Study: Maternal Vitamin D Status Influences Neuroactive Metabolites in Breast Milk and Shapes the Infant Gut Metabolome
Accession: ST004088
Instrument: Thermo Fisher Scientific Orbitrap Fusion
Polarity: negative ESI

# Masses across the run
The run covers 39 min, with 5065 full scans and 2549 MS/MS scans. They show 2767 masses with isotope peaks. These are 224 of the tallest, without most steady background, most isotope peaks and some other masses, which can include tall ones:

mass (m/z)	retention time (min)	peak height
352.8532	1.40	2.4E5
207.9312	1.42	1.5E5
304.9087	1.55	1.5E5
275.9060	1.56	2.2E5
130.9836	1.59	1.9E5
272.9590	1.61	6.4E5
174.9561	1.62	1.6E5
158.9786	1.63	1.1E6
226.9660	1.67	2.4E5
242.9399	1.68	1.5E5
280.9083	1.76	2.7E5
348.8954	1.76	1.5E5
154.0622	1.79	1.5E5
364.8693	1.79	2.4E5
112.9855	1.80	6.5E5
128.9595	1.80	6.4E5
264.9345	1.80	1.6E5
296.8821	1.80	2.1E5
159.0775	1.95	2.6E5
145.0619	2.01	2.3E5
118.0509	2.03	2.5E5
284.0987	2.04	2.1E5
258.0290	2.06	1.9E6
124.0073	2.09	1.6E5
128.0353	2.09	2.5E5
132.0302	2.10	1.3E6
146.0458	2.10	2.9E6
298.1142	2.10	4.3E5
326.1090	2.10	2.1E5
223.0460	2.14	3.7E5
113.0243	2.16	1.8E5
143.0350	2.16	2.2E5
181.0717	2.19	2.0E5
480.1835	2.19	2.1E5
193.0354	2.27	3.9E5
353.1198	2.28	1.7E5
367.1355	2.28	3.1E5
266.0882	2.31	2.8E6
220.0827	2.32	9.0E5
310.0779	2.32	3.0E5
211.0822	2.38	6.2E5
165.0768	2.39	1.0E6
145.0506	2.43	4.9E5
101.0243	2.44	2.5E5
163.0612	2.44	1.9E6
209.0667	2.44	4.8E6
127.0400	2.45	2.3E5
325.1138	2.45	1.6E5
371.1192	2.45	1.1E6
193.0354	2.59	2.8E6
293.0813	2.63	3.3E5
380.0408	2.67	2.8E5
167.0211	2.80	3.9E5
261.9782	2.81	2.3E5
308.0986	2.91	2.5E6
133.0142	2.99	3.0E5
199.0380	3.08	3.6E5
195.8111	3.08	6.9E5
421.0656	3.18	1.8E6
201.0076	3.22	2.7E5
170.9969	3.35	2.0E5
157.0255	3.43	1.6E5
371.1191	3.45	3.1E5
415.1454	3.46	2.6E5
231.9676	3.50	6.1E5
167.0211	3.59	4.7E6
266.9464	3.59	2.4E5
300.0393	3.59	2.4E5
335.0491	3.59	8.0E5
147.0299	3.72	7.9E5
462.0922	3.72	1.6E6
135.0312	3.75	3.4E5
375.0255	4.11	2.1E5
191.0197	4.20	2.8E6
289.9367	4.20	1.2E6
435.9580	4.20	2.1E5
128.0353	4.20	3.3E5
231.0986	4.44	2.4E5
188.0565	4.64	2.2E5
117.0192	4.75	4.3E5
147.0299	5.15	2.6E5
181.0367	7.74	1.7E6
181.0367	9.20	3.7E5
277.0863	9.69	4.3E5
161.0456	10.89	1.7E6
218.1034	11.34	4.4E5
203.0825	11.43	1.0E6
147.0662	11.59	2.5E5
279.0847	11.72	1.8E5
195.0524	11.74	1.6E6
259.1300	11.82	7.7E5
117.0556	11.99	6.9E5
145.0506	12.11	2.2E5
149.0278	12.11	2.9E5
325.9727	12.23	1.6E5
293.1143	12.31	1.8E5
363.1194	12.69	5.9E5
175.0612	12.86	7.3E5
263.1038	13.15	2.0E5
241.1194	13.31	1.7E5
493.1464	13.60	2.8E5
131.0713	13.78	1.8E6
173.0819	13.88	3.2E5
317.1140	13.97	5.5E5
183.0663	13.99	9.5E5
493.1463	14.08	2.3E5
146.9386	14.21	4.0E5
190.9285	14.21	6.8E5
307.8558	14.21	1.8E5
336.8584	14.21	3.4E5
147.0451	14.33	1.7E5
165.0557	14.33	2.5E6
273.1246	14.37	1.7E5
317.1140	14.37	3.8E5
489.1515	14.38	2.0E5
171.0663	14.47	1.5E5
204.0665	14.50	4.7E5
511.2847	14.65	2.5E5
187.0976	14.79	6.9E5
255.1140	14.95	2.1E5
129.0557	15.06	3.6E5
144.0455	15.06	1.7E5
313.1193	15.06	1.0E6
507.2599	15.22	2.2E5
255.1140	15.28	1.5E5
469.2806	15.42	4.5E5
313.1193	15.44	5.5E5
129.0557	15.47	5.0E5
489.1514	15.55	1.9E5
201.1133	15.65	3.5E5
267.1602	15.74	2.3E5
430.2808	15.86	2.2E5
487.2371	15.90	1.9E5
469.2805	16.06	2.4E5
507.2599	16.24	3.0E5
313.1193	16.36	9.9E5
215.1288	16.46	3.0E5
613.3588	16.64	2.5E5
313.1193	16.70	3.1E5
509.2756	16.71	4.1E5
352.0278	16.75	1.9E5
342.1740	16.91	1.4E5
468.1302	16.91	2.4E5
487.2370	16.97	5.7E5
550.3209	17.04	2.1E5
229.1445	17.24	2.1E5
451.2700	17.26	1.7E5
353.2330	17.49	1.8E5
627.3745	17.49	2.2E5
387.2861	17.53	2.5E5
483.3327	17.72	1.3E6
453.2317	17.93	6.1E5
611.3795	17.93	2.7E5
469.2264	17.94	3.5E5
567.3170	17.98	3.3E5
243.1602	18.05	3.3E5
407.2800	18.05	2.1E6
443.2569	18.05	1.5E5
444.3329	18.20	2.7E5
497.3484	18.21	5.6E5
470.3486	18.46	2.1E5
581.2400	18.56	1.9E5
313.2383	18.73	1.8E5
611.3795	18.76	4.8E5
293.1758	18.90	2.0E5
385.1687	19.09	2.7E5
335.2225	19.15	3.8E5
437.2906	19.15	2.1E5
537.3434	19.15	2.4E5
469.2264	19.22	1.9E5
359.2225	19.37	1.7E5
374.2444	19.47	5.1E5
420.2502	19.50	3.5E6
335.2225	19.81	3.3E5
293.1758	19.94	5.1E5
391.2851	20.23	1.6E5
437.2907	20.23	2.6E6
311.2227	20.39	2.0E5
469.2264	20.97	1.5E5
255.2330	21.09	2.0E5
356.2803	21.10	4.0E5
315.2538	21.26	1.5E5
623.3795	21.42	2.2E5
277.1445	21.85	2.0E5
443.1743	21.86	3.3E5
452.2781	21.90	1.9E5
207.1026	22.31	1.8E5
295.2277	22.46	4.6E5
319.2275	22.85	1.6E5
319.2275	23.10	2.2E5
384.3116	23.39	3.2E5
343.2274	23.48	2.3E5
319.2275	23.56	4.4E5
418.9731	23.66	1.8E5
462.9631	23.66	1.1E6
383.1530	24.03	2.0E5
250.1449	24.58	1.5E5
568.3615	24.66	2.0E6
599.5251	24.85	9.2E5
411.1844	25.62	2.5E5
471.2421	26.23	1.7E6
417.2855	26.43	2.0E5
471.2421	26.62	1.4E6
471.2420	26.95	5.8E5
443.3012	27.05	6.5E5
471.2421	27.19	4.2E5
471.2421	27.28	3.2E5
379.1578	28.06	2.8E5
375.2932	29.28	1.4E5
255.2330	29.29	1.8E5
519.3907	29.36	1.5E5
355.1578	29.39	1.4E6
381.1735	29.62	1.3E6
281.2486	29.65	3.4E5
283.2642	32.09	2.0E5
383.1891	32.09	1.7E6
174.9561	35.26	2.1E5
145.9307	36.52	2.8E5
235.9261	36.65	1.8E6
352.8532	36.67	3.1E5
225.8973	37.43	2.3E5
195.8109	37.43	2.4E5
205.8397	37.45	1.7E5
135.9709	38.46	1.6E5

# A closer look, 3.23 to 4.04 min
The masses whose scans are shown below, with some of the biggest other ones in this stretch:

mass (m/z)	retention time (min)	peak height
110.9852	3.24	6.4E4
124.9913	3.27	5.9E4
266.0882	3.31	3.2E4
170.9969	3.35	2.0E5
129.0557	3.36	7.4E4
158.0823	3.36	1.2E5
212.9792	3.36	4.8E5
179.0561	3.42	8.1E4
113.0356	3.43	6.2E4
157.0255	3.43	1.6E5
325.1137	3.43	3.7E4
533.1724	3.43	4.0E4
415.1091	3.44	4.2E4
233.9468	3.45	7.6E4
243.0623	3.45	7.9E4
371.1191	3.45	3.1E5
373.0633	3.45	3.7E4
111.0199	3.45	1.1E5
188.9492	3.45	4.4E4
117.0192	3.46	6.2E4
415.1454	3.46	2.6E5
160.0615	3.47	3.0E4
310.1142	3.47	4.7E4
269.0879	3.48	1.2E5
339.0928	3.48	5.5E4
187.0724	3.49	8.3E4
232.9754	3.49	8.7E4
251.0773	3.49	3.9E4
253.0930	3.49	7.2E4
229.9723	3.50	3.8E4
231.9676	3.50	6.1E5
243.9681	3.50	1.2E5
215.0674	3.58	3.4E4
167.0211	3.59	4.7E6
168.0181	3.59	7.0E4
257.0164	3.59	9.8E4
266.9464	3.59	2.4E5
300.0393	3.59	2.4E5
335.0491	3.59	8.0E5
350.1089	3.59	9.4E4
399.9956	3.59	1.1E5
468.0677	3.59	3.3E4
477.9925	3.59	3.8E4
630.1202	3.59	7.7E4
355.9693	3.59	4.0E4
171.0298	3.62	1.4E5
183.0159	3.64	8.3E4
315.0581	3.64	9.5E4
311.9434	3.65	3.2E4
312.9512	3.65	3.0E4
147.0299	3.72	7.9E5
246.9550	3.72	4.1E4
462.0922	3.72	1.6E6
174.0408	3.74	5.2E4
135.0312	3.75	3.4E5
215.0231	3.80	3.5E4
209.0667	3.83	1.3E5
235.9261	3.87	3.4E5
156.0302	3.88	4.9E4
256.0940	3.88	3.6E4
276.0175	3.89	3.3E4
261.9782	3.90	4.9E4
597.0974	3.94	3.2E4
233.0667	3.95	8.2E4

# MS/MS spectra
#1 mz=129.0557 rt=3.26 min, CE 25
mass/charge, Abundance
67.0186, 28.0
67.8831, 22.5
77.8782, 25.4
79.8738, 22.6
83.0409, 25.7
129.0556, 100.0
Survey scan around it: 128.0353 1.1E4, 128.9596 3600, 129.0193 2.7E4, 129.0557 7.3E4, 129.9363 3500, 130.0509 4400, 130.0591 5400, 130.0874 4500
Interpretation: Composition C6H9O3-; not identified further.

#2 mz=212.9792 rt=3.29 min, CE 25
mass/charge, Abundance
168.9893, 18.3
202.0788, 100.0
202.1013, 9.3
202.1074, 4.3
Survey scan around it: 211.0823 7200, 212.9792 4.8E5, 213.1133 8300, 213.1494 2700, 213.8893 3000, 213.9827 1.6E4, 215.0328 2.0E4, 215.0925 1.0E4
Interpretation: Composition C4F7O2-; not identified further. Much of the strong signal is not assigned to this ion.

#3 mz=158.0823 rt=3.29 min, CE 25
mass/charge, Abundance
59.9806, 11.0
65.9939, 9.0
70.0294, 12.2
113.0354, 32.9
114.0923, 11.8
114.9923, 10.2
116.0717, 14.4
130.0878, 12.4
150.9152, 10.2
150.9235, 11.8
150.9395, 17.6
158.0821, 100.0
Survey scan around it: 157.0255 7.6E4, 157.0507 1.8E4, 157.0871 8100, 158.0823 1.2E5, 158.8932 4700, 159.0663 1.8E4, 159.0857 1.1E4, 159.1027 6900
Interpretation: Tentative composition C7H12NO3-.

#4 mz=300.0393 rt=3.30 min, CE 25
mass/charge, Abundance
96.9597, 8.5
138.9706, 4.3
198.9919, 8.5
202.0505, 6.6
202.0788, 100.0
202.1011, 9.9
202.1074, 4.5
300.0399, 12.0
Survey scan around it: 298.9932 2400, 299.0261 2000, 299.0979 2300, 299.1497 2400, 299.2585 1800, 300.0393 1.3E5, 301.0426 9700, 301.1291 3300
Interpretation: C8H14NO9S-; most likely C8H15NO9S as [M-H]-. No structure assigned. Much of the strong signal is not assigned to this ion.

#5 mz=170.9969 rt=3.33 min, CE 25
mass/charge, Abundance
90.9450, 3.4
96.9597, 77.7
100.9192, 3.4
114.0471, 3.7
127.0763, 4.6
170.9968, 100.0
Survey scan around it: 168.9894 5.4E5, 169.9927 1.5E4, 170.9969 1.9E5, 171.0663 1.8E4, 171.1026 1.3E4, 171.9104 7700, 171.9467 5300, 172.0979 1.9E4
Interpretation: Composition C3H7O6S-; not identified further. Estimated probability 0.97.
Annotated peaks:
- 96.9597 HO4S- loss of C3H6O2
- 170.9968 C3H7O6S- precursor

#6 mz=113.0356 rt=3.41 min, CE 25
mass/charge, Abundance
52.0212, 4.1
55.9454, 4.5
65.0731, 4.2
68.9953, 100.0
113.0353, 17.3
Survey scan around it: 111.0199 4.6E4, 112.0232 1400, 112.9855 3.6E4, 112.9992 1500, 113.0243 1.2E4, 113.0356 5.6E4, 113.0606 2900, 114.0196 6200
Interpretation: Tentative composition C4H5N2O2-. Much of the strong signal is not assigned to this ion.

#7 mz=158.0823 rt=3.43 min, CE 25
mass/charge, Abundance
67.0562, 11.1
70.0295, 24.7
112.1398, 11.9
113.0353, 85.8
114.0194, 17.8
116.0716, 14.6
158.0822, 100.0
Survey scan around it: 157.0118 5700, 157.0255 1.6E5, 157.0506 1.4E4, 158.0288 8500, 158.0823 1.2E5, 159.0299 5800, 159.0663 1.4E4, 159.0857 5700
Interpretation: Tentative composition C7H12NO3-.

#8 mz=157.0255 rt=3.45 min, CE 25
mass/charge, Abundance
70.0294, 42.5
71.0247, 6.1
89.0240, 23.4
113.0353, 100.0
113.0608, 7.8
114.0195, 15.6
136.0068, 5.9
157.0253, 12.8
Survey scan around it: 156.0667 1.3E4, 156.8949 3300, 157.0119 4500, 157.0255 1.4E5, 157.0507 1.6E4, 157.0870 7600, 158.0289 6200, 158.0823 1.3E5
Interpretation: Composition C5H5N2O4-; not identified further. Estimated probability 1.00.
Annotated peaks:
- 70.0294 C3H4NO- loss of C2HNO3
- 71.0247 C2H3N2O- loss of C3H2O3
- 89.0240 C3H5O3- loss of C2N2O
- 113.0353 C4H5N2O2- loss of CO2
- 114.0195 C4H4NO3- loss of HNCO
- 157.0253 C5H5N2O4- precursor

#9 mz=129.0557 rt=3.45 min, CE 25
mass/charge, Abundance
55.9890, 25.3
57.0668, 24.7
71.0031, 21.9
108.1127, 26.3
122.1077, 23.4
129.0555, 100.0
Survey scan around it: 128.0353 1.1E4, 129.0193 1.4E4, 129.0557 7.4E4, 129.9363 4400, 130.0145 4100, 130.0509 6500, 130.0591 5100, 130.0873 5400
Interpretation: C6H9O3-; most likely C6H10O3 as [M-H]-. No structure assigned.

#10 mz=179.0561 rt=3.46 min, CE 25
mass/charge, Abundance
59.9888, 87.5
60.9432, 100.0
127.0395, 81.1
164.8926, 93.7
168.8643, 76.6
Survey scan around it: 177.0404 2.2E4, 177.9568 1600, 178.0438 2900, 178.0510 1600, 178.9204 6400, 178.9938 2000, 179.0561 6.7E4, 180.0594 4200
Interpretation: Tentative composition C6H11O6-. Much of the strong signal is not assigned to this ion.

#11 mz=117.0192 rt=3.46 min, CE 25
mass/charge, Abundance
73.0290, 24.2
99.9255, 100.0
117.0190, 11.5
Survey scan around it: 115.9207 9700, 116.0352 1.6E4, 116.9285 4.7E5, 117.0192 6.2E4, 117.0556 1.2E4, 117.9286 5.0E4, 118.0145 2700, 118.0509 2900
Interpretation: C4H5O4-; most likely C4H6O4 as [M-H]-. No structure assigned. The spectrum may be mixed.

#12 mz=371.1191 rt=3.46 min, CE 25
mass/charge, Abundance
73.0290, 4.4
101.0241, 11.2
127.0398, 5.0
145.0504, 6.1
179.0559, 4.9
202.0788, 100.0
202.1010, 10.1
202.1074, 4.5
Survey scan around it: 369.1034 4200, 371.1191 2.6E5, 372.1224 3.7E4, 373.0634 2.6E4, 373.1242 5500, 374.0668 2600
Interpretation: No formula scored well. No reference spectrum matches.

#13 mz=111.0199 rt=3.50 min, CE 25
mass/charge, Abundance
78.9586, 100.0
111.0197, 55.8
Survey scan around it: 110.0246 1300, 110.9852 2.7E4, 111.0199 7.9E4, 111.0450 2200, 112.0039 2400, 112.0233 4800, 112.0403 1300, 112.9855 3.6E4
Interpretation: Tentative composition C4H3N2O2-. Another ion of the same compound would help confirm this. Much of the strong signal is not assigned to this ion.

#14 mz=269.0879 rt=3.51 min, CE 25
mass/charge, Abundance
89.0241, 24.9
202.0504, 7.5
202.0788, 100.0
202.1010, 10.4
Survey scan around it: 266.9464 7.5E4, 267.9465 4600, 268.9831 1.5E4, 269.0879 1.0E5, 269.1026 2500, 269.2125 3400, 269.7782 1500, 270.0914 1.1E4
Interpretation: Mass differences fit C6H12O6 to 89.0241. No formula scored well. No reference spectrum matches.

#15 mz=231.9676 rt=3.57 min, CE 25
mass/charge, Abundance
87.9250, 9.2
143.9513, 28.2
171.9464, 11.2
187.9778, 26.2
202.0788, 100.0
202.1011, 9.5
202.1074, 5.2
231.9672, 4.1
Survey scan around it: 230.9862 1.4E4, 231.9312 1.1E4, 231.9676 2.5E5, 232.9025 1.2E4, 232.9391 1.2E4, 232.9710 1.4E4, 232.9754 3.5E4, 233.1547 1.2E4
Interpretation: Mass differences fit CO2 to 187.9778, C2H4O2 to 171.9464. No formula scored well. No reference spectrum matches.

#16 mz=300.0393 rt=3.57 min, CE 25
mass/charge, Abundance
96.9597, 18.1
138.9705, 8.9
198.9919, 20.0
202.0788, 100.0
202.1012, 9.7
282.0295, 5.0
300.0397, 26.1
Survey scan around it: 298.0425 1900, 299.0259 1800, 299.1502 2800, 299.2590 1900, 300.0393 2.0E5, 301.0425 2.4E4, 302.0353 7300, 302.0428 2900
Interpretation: C8H14NO9S-; most likely C8H15NO9S as [M-H]-. No structure assigned. Much of the strong signal is not assigned to this ion.

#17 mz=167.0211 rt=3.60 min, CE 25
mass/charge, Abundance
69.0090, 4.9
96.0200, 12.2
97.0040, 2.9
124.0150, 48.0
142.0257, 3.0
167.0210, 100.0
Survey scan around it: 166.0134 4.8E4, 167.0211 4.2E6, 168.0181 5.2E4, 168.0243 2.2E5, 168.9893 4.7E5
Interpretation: Uric acid, C5H4N4O3, [M-H]-, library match (level 2). SMILES O=c1[nH]c(=O)c2[nH]c(=O)[nH]c2[nH]1.
Annotated peaks:
- 69.0090 C2HN2O- loss of C3H2N2O2
- 96.0200 C3H2N3O- loss of C2HNO2
- 97.0040 C3HN2O2- loss of C2H2N2O
- 124.0150 C4H2N3O2- loss of HNCO
- 167.0210 C5H3N4O3- precursor

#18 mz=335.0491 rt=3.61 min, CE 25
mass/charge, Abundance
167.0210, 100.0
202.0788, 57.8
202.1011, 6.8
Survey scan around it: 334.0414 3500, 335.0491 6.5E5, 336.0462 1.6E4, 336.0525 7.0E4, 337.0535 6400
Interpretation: Elutes with scan 17, and the two masses fit one molecule, C5H4N4O3, as [M-H]- there and [2M-H]- here. So this ion is probably C10H7N8O6-.
Annotated peaks:
- 167.0210 C5H3N4O3- loss of C5H4N4O3

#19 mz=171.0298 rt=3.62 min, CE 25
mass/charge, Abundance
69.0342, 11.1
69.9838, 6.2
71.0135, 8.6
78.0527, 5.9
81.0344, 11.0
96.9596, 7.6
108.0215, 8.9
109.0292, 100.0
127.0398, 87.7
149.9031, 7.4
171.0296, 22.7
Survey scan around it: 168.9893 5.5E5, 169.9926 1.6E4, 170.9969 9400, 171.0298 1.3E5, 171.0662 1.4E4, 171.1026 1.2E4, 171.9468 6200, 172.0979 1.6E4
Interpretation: C7H7O5-; most likely C7H8O5 as [M-H]-. No structure assigned. This scan alone may not settle the call. Estimated probability 0.91.
Annotated peaks:
- 69.0342 C4H5O- loss of C3H2O4
- 71.0135 C3H3O2- loss of C4H4O3
- 81.0344 C5H5O- loss of C2H2O4
- 109.0292 C6H5O2- loss of CH2O3
- 127.0398 C6H7O3- loss of CO2
- 171.0296 C7H7O5- precursor
Chance of each structure for C7H8O5 [M-H]-:
- 3-dehydroshikimate, O=C(O)C1=CC(=O)C(O)C(O)C1 0.33
- Dehydroshikimic acid, O=C(O)C1=CC(O)C(O)C(=O)C1 0.09
- 3,4,5-trihydroxycyclohexa-1,5-diene-1-carboxylic acid, O=C(O)C1=CC(O)C(O)C(O)=C1 0.08
- 3,4,5-trihydroxycyclohexa-1,3-diene-1-carboxylic acid, O=C(O)C1=CC(O)=C(O)C(O)C1 0.08
- something else 0.42

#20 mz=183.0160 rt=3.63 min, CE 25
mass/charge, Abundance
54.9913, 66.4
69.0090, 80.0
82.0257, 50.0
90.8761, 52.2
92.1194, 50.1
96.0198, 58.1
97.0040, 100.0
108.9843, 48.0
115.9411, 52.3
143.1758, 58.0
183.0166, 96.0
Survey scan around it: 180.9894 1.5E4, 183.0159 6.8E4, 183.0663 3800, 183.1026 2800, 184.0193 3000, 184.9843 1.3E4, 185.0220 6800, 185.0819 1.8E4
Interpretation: C5H3N4O4-; most likely C5H4N4O4 as [M-H]-. No structure assigned. Much of the strong signal is not assigned to this ion.

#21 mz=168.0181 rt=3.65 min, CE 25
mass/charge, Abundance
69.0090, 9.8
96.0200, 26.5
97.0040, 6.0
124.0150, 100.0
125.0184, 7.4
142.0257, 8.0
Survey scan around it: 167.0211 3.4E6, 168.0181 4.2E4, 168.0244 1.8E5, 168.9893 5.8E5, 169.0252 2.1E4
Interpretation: No formula scored well. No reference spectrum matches. The spectrum may be mixed.

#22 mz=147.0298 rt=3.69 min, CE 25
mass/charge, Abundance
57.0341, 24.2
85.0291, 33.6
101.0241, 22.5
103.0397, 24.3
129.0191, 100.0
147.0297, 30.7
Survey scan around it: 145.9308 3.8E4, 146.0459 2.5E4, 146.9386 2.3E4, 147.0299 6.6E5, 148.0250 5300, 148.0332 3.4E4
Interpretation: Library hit: 2-Hydroxyglutaric acid; C5H8O5; [M-H]-; O=C(O)CCC(O)C(=O)O. The isomer 3-Hydroxyglutaric acid (O=C(O)CC(O)CC(=O)O) fits about as well.
Annotated peaks:
- 57.0341 C3H5O- loss of C2H2O4
- 85.0291 C4H5O2- loss of CH2O3
- 101.0241 C4H5O3- loss of CH2O2
- 103.0397 C4H7O3- loss of CO2
- 129.0191 C5H5O4- loss of H2O
- 147.0297 C5H7O5- precursor

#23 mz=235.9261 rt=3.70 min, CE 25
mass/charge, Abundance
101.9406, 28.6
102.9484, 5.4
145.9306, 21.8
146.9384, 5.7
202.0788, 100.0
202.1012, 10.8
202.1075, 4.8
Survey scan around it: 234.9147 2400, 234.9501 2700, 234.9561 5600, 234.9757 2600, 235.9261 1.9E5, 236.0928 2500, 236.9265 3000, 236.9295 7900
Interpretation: Likely inorganic or metal-containing ion. Estimated probability 0.80.

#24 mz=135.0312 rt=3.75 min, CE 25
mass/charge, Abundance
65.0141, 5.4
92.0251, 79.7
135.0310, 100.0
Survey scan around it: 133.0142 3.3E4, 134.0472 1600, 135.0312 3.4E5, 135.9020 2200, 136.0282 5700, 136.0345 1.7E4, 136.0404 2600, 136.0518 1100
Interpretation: C5H3N4O-; most likely C5H4N4O as [M-H]-. No structure assigned. Estimated probability 1.00.
Annotated peaks:
- 65.0141 C3HN2- loss of C2H2N2O
- 92.0251 C4H2N3- loss of HNCO
- 135.0310 C5H3N4O- precursor
Chance of each structure for C5H4N4O [M-H]-:
- Hypoxanthine, Oc1ncnc2nc[nH]c12 0.26
- Allopurinol, Oc1ncnc2n[nH]cc12 0.16
- 2-Hydroxypurine, O=c1ncc2[nH]cnc2[nH]1 0.05
- something else 0.53

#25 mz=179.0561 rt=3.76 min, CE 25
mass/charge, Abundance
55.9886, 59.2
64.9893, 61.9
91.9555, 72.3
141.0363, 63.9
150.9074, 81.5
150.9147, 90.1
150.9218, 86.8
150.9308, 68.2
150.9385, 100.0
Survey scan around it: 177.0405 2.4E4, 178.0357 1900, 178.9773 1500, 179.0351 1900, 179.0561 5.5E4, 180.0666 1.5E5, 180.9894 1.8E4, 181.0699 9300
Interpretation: Tentative composition C6H11O6-. Much of the strong signal is not assigned to this ion.

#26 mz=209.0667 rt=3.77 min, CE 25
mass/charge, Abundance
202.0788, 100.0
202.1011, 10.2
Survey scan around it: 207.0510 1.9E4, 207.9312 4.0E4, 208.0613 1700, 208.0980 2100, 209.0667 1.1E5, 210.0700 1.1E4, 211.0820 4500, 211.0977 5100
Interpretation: Composition C7H13O7-; not identified further. Much of the strong signal is not assigned to this ion.

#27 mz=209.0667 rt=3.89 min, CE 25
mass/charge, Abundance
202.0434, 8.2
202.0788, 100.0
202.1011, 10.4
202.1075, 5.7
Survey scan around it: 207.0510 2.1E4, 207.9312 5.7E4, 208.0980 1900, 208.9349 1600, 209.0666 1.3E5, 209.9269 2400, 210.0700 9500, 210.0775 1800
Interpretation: Composition C7H13O7-; not identified further. Much of the strong signal is not assigned to this ion.

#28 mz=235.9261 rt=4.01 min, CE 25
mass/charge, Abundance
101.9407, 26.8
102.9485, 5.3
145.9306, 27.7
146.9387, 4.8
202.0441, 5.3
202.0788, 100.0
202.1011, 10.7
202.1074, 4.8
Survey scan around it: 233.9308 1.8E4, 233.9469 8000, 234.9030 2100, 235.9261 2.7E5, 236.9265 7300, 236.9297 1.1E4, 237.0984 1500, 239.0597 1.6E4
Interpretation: Likely inorganic or metal-containing ion. Estimated probability 0.80.

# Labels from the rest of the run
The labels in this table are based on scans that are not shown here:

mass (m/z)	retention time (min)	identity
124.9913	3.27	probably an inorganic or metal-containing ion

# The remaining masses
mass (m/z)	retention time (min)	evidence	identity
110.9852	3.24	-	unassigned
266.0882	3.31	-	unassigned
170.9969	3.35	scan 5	C3H7O6S-
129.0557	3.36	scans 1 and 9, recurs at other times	probably C6H10O3 [M-H]- (perhaps background, or a peak's tail)
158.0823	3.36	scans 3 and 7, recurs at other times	tentatively C7H12NO3- (perhaps background, or a peak's tail)
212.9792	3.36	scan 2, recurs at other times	probably C4F7O2- (the spectrum may be mixed) (perhaps background, or a peak's tail)
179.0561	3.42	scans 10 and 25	tentatively C6H11O6- (the spectrum may be mixed)
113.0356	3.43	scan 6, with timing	C4H5N2O2-, probably an in-source fragment of the molecule that gives 157.0255 (C5H5N2O4-)
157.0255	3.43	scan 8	C5H5N2O4-
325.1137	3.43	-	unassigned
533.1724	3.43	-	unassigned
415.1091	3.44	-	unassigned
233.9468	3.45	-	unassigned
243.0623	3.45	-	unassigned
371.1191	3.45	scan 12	unassigned
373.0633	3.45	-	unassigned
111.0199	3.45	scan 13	tentatively C4H3N2O2- (the spectrum may be mixed)
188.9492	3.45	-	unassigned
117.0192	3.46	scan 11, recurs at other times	probably C4H6O4 [M-H]- (the spectrum may be mixed) (perhaps background, or a peak's tail)
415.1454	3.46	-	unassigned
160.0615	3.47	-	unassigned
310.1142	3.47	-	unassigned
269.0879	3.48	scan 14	unassigned
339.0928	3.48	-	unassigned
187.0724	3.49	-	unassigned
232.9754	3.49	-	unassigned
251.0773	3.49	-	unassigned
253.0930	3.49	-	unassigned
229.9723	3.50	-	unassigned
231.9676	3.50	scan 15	unassigned
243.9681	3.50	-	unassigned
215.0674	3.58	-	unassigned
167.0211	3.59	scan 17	putatively Uric acid, C5H4N4O3 [M-H]-
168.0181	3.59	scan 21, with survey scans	probably an isotope peak of 167.0211
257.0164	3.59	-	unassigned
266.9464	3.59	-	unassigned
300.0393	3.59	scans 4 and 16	probably C8H15NO9S [M-H]- (the spectrum may be mixed)
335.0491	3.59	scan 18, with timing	probably [2M-H]- of the molecule that gives 167.0211 (putatively Uric acid)
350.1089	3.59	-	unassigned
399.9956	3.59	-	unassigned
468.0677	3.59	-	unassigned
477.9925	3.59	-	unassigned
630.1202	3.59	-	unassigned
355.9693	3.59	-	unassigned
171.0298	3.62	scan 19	probably C7H8O5 [M-H]-
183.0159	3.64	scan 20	probably C5H4N4O4 [M-H]- (the spectrum may be mixed)
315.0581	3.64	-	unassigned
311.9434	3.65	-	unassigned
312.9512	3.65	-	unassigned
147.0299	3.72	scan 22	putatively 2-Hydroxyglutaric acid or an isomer, C5H8O5 [M-H]-
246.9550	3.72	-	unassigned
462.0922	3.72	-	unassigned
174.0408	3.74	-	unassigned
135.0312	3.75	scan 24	probably C5H4N4O [M-H]-
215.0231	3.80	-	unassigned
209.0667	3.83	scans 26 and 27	probably C7H13O7- (the spectrum may be mixed)
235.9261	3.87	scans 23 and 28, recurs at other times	probably an inorganic or metal-containing ion (perhaps background, or a peak's tail)
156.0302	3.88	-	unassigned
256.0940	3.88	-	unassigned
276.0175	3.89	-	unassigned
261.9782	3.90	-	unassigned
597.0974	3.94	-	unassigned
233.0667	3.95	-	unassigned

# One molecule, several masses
- At 3.59 min, 2 masses probably come from one molecule, putatively Uric acid (C5H4N4O3): 167.0211 [M-H]- and 335.0491 [2M-H]-.